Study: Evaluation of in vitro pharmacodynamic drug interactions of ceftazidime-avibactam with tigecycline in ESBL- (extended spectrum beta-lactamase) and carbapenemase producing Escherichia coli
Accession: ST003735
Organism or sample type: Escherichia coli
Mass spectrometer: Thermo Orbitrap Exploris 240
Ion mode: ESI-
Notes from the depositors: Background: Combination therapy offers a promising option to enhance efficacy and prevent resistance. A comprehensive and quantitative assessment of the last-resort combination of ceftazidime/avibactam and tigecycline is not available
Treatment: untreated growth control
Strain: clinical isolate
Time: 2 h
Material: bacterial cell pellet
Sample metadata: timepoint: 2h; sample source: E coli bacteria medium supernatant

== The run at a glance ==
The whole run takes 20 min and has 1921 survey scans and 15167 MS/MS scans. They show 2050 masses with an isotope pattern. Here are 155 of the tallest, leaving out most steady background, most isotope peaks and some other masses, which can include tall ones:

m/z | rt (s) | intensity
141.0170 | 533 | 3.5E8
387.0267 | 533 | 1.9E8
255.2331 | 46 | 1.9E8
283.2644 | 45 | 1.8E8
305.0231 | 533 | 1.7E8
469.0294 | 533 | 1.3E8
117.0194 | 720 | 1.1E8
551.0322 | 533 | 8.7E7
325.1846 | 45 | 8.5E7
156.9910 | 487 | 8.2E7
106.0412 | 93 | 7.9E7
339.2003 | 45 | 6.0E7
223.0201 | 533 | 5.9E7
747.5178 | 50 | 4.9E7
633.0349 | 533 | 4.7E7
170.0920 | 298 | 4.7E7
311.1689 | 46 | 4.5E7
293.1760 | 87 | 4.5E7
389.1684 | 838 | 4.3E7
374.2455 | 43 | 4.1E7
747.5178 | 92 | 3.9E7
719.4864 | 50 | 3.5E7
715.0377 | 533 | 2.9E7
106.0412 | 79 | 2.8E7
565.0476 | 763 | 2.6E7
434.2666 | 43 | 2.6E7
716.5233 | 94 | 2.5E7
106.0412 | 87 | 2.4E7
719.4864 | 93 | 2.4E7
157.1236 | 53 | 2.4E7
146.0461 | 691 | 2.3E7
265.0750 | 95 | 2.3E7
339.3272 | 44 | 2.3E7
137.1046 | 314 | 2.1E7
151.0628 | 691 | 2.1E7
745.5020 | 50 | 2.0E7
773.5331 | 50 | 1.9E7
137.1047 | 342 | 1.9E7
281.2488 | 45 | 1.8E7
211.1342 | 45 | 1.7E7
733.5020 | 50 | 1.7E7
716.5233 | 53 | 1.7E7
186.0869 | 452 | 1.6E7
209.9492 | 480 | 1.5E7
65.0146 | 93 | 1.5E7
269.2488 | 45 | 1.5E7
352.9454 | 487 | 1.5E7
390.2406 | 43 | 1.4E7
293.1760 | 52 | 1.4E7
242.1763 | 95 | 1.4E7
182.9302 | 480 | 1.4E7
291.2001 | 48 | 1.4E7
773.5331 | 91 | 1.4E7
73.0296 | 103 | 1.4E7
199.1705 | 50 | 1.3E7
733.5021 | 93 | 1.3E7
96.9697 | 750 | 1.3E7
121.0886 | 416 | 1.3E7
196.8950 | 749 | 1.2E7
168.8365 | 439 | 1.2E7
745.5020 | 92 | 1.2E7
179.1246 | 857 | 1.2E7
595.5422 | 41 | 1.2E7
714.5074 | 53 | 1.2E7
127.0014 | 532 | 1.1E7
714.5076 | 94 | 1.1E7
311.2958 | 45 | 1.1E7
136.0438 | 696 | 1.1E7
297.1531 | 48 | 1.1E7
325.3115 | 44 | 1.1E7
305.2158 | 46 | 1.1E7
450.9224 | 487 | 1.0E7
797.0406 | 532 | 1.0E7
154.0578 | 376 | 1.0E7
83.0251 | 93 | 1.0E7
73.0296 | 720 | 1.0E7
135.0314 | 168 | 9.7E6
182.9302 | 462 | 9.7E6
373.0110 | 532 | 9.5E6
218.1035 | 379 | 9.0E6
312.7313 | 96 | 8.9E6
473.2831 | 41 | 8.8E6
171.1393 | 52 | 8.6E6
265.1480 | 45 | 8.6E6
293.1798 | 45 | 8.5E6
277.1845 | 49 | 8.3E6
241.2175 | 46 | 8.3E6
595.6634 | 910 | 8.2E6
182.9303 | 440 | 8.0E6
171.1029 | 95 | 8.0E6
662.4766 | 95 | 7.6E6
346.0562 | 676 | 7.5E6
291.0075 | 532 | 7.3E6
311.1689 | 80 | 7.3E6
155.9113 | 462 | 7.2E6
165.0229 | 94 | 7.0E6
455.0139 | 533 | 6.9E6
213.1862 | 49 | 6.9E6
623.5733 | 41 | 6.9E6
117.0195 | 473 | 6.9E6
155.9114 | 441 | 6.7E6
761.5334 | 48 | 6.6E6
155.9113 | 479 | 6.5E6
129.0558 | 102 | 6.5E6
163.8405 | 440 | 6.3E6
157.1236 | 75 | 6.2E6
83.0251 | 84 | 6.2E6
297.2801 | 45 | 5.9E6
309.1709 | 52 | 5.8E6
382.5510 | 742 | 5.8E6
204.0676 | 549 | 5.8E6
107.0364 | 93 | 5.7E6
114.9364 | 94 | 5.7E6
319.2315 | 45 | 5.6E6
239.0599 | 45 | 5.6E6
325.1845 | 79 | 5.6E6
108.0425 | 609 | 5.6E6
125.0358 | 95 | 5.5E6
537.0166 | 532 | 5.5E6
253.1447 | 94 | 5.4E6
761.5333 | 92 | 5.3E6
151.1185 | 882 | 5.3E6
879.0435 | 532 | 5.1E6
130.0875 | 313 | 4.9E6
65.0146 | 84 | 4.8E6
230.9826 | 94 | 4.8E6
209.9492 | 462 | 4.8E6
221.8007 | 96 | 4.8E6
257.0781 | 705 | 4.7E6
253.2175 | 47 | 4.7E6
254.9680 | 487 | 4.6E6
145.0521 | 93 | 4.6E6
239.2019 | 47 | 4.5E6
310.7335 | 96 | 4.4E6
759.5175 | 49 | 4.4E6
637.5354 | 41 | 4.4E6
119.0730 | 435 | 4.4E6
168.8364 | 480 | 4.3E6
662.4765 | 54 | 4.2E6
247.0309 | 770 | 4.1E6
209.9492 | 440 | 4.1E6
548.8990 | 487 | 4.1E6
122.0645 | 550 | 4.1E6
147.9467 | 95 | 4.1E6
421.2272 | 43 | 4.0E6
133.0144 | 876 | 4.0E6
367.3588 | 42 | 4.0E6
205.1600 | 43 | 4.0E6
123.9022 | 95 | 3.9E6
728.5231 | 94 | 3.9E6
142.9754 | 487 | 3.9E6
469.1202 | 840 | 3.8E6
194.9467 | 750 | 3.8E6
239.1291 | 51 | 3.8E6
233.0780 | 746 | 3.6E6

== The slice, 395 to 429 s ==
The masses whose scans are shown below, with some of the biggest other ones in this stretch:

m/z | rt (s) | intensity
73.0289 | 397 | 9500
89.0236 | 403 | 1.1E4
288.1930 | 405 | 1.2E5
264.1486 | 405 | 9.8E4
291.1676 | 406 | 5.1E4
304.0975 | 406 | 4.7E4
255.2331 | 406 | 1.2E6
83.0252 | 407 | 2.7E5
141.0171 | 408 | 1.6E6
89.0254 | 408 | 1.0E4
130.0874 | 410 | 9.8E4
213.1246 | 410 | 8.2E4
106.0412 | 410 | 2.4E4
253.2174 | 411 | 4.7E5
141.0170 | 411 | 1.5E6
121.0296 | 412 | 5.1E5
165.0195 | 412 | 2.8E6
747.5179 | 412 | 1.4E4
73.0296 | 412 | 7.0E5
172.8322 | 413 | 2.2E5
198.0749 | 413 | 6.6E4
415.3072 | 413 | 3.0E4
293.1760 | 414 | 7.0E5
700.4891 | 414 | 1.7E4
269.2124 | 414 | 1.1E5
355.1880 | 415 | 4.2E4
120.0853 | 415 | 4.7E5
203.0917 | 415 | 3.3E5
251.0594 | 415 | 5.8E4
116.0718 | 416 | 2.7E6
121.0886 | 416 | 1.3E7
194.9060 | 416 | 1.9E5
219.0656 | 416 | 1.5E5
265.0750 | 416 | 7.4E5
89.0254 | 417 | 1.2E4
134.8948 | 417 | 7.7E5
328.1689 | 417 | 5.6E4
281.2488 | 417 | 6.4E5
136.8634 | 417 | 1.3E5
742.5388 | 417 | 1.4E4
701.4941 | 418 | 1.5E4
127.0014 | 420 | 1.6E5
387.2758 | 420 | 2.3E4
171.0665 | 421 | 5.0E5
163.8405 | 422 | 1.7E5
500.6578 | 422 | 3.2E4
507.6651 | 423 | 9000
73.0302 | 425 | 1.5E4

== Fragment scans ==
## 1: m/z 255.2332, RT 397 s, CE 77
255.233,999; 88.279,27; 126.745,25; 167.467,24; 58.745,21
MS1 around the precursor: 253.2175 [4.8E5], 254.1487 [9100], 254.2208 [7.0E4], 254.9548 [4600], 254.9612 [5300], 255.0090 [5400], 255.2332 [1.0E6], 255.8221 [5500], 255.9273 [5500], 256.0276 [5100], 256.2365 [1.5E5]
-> Composition C16H31O2-; not identified further. A better scan would help confirm this.

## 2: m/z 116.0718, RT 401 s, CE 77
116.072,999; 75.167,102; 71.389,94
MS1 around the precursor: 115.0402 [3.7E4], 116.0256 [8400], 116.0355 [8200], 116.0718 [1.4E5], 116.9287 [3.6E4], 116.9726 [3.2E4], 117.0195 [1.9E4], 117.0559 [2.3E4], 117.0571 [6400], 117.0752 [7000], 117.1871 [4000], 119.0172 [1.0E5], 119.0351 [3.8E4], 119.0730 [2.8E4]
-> Composition C5H10NO2-; not identified further. A better scan would help confirm this.

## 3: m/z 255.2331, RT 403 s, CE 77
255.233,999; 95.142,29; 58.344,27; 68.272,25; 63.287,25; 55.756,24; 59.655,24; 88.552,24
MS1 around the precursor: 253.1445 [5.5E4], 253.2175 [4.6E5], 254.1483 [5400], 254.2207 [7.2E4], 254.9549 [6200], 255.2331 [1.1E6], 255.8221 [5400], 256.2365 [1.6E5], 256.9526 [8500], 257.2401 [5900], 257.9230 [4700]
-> Composition C16H31O2-; not identified further. A better scan would help confirm this.

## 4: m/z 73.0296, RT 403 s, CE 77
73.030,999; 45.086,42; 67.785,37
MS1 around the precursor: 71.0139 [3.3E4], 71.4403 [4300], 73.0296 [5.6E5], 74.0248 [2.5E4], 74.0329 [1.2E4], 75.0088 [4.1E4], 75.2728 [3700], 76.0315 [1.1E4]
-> Best ion formula, uncertain: C3H5O2-. A better scan would help confirm this.

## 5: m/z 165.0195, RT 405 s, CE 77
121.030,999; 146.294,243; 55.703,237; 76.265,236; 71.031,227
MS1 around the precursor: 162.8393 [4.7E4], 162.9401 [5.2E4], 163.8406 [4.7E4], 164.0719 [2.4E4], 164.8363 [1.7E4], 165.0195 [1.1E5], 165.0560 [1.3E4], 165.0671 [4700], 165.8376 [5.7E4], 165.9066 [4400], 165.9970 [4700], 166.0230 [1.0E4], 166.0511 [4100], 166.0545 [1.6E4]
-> C8H5O4-; most likely C8H6O4 as [M-H]-. No structure assigned. A better scan would help confirm this.
Peak formulas, by exact mass: m/z 121.030 C7H5O2- (CO2 lost)

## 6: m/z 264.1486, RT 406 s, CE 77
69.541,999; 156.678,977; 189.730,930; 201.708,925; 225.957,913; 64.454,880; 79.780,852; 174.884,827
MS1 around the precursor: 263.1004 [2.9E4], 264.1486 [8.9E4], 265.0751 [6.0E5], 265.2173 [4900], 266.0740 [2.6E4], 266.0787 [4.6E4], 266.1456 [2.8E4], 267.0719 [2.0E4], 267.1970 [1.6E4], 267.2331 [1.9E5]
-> Best ion formula, uncertain: C11H23ClN3O2-. This ion alone may not settle the call. Much of the strong signal is not assigned to this ion.

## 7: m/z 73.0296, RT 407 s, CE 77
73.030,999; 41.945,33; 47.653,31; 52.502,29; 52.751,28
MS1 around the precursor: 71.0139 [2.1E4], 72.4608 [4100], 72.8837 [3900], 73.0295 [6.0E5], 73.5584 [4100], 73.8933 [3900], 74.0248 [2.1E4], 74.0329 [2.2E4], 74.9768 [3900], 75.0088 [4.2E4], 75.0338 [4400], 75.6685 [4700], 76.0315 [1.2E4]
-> Composition C3H5O2-; not identified further. A better scan would help confirm this.

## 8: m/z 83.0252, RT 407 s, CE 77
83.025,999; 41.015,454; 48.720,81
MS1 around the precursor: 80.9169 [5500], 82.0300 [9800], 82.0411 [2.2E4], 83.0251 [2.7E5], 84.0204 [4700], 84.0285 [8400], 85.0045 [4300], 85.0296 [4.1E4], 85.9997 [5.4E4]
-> C3H3N2O-; most likely C3H4N2O as [M-H]-. No structure assigned. A better scan would help confirm this.
Structure candidates for C3H4N2O [M-H]-, most likely first: N-cyanoacetamide, CC(=O)NC#N (0.09) | Cyanoacetamide, N#CCC(N)=O (0.03) | other (0.88)

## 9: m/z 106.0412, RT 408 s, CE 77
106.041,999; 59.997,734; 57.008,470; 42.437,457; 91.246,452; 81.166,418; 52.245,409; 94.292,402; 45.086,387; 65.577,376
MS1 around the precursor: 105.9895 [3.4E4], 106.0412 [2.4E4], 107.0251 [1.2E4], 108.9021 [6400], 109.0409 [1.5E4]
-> Composition C5H4N3-; not identified further. A better scan would help confirm this. Much of the strong signal is not assigned to this ion. The spectrum may be mixed.

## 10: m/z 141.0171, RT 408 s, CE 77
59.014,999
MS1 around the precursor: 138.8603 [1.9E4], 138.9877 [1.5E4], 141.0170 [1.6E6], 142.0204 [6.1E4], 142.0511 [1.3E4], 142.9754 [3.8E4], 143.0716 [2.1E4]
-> Best ion formula, uncertain: C4H6NaO4-. This ion alone may not settle the call.
Peak formulas, by exact mass: m/z 59.014 C2H3O2- (C2H3NaO2 lost)

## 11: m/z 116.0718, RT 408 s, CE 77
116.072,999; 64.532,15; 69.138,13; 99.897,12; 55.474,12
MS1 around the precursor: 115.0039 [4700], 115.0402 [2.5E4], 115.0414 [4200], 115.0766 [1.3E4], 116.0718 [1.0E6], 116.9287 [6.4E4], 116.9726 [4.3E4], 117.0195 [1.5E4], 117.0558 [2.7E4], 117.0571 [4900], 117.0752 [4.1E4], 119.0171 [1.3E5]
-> Composition C5H10NO2-; not identified further. A better scan would help confirm this.

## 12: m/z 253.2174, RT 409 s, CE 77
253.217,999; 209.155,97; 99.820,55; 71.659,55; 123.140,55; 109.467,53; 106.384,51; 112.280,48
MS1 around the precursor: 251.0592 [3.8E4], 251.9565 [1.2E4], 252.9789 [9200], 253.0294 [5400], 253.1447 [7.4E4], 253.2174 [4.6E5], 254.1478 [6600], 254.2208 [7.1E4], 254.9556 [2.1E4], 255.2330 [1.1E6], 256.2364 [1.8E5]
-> Composition C16H29O2-; not identified further. A better scan would help confirm this.

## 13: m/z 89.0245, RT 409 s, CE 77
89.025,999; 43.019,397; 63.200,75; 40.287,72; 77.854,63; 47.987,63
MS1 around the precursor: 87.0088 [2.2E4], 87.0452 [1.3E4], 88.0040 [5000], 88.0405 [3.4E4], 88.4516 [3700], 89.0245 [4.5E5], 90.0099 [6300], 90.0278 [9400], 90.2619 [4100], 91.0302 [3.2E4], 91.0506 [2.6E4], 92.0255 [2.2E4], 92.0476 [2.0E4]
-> Composition C3H5O3-; not identified further.
Peak formulas, by exact mass: m/z 89.025 C3H5O3- precursor | m/z 43.019 C2H3O- (CH2O2 lost)

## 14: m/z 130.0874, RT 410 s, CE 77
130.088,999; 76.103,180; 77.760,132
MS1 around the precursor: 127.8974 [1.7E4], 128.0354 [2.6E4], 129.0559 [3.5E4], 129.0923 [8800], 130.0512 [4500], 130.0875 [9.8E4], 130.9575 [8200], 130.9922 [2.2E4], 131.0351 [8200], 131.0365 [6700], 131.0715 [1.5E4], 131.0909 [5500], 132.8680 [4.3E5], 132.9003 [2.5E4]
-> Composition C6H12NO2-; not identified further. A better scan would help confirm this.

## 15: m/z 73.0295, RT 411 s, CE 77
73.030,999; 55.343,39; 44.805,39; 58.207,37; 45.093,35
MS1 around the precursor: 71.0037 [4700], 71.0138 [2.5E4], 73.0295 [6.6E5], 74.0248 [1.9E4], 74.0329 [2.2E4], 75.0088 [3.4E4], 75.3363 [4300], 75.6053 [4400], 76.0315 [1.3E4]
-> Best ion formula, uncertain: C3H5O2-. A better scan would help confirm this.

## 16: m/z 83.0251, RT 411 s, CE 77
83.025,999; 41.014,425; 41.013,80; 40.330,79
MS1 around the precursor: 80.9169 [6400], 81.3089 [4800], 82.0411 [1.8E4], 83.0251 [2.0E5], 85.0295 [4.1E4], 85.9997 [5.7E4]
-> Composition C3H3N2O-; not identified further.

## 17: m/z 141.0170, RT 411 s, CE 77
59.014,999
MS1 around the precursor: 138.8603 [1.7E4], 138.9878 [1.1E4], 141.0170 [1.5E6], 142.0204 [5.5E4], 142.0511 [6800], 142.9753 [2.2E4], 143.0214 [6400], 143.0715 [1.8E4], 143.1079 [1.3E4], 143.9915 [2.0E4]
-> Best ion formula, uncertain: C4H6NaO4-. This ion alone may not settle the call.
Peak formulas, by exact mass: m/z 59.014 C2H3O2- (C2H3NaO2 lost)

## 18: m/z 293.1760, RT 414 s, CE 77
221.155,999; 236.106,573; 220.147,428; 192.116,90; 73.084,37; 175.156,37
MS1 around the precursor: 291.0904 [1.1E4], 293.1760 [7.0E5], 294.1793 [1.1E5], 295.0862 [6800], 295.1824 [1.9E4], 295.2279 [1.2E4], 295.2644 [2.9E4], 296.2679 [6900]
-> Level 4: C17H25O4-.
Peak formulas, by exact mass: m/z 236.106 C13H16O4-• | m/z 221.155 C14H21O2- (C3H4O2 lost) | m/z 220.147 C14H20O2-•

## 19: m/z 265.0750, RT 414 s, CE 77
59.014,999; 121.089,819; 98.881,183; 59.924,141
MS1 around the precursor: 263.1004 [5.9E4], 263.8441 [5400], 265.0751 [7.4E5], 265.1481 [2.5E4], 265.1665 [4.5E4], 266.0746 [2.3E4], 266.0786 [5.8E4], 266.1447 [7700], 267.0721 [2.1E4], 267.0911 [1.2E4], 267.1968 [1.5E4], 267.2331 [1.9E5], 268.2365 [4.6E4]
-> Composition C10H17O6S-; not identified further. A better scan would help confirm this. Much of the strong signal is not assigned to this ion.

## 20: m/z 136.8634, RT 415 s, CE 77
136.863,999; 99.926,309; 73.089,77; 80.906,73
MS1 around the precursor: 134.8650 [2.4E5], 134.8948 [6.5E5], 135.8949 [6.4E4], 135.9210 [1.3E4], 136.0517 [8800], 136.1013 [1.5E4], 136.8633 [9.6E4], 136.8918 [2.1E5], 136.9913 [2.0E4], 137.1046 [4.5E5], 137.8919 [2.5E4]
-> Reads as inorganic or metal-containing ion. A better scan would help confirm this. The spectrum may be mixed.

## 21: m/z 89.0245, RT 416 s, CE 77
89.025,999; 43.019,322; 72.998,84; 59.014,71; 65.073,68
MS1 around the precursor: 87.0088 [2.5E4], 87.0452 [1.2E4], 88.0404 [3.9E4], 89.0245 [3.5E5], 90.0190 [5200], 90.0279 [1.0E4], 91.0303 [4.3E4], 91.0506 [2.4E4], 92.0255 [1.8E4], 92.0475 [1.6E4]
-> Composition C3H5O3-; not identified further.
Peak formulas, by exact mass: m/z 89.025 C3H5O3- precursor | m/z 59.014 C2H3O2- (CH2O lost) | m/z 43.019 C2H3O- (CH2O2 lost)

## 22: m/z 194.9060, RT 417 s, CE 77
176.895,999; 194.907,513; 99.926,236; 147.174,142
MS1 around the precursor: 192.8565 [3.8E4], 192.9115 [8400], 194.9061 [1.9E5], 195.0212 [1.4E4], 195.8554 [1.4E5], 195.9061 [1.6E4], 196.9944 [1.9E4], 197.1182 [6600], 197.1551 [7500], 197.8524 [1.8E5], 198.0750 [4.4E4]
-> Reads as inorganic or metal-containing ion. A better scan would help confirm this.

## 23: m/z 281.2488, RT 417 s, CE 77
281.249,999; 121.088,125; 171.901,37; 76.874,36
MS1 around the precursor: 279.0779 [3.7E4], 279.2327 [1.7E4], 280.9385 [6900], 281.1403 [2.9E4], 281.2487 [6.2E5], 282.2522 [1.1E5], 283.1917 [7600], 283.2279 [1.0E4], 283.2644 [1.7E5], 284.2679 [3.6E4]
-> Composition C18H33O2-; not identified further.

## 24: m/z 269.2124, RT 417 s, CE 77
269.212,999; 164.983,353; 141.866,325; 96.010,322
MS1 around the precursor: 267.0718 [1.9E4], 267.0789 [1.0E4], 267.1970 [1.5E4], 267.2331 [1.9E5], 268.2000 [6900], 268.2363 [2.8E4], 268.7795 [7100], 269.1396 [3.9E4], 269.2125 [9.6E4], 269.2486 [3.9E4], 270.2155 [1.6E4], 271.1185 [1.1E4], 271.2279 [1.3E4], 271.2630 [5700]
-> Best ion formula, uncertain: C16H29O3-.

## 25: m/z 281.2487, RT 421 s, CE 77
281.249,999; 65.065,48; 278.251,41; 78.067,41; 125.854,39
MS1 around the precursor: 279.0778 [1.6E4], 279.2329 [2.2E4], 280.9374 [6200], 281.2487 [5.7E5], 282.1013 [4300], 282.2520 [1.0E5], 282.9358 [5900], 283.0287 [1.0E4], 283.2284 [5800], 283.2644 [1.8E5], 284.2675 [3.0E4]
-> Composition C18H33O2-; not identified further.

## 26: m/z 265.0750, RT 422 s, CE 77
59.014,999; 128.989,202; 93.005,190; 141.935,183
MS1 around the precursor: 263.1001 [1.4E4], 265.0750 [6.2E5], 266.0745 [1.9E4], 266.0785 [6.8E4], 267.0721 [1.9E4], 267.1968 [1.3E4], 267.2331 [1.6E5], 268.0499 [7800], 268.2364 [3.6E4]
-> C10H17O6S-; most likely C10H18O6S as [M-H]-. No structure assigned. A better scan would help confirm this.
Peak formulas, by exact mass: m/z 59.014 C2H3O2-

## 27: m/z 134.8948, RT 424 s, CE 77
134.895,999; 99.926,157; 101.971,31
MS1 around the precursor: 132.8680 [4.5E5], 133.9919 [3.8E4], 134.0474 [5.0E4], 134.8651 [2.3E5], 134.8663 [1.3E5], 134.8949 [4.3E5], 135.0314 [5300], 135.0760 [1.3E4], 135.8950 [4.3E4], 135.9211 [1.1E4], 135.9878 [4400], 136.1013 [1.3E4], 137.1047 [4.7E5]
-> Reads as inorganic or metal-containing ion. A better scan would help confirm this.

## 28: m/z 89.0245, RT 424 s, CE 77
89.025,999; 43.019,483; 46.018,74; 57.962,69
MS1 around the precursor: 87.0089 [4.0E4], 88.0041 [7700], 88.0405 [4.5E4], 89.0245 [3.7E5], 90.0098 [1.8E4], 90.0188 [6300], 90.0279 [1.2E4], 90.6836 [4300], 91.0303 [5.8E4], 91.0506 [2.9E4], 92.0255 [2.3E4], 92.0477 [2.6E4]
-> Composition C3H5O3-; not identified further.
Peak formulas, by exact mass: m/z 89.025 C3H5O3- precursor | m/z 43.019 C2H3O- (CH2O2 lost)

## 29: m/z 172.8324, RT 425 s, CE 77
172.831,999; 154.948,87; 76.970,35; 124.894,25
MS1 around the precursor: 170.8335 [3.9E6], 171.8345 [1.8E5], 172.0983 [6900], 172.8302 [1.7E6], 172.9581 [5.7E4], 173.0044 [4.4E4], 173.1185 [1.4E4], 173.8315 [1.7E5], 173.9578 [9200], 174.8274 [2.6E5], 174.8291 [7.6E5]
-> Reads as inorganic or metal-containing ion. A better scan would help confirm this.

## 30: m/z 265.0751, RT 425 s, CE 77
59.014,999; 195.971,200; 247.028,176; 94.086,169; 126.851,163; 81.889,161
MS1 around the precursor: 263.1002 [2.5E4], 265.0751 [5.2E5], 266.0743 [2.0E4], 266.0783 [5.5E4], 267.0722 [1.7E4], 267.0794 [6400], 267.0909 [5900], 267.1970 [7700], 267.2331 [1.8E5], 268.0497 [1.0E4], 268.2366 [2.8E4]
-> Best ion formula, uncertain: C10H17O6S-.
Peak formulas, by exact mass: m/z 59.014 C2H3O2-

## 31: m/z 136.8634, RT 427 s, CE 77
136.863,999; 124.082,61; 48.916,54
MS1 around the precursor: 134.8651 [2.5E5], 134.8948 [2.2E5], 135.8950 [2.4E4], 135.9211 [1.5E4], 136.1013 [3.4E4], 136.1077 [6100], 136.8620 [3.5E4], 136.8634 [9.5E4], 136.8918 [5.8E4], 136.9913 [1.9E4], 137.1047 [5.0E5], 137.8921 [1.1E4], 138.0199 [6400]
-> Reads as inorganic or metal-containing ion. A better scan would help confirm this. The spectrum may be mixed.

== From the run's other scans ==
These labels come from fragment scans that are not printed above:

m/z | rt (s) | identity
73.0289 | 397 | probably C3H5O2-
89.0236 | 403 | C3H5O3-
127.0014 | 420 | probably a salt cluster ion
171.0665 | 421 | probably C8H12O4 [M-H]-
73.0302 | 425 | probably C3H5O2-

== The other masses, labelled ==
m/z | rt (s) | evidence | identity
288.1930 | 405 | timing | probably [M+CH3COO]- of the molecule that gives 264.1486 (tentatively C11H23N3O2)
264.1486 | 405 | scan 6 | tentatively C11H23ClN3O2- (the spectrum may be mixed), which with 288.1930 and 291.1676 fits [M+Cl]- of C11H23N3O2
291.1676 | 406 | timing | probably [M+NO3]- of the molecule that gives 264.1486 (tentatively C11H23N3O2)
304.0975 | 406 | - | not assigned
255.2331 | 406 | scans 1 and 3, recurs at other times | probably C16H31O2- (perhaps background, or a peak's tail)
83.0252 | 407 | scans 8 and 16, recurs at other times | probably C3H4N2O [M-H]- (perhaps background, or a peak's tail)
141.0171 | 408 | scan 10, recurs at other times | tentatively C4H6NaO4- (perhaps background, or a peak's tail)
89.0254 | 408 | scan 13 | C3H5O3-
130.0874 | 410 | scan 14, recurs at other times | probably C6H12NO2- (perhaps background, or a peak's tail)
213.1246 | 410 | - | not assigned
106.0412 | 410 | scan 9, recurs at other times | probably C5H4N3- (the spectrum may be mixed) (perhaps background, or a peak's tail)
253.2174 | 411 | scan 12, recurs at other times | probably C16H29O2- (perhaps background, or a peak's tail)
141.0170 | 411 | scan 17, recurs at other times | tentatively C4H6NaO4- (perhaps background, or a peak's tail)
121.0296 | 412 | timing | probably an in-source fragment of the molecule that gives 165.0195 (C8H6O4)
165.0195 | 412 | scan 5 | probably C8H6O4 [M-H]-
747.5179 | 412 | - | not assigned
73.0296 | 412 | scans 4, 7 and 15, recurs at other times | tentatively C3H5O2- (perhaps background, or a peak's tail)
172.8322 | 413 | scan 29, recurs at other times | probably an inorganic or metal-containing ion (perhaps background, or a peak's tail)
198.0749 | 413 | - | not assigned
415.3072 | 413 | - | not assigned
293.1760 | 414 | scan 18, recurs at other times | C17H25O4- (perhaps background, or a peak's tail)
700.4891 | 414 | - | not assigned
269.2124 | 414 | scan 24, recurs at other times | tentatively C16H29O3- (perhaps background, or a peak's tail)
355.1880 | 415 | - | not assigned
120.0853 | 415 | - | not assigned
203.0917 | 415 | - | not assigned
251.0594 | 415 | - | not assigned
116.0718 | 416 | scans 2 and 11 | probably C5H10NO2-
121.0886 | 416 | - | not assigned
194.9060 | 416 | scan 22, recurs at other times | probably an inorganic or metal-containing ion (perhaps background, or a peak's tail)
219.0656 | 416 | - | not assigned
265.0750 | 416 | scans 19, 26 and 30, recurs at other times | probably C10H18O6S [M-H]- (perhaps background, or a peak's tail)
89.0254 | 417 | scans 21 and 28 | C3H5O3-
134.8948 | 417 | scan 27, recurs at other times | probably an inorganic or metal-containing ion (perhaps background, or a peak's tail)
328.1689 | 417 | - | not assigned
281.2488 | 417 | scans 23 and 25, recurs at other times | probably C18H33O2- (perhaps background, or a peak's tail)
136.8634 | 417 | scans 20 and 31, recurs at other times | probably an inorganic or metal-containing ion (perhaps background, or a peak's tail)
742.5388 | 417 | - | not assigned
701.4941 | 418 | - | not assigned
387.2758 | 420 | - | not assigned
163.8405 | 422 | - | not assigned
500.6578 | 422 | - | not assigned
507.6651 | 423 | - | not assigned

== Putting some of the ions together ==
- At 405 s, 3 masses probably come from one molecule, C11H23N3O2: 264.1486 [M+Cl]-, 288.1930 [M+CH3COO]- and 291.1676 [M+NO3]-.
- At 412 s, 2 masses probably come from one molecule, C8H6O4: 165.0195 [M-H]- and 121.0296 fragment.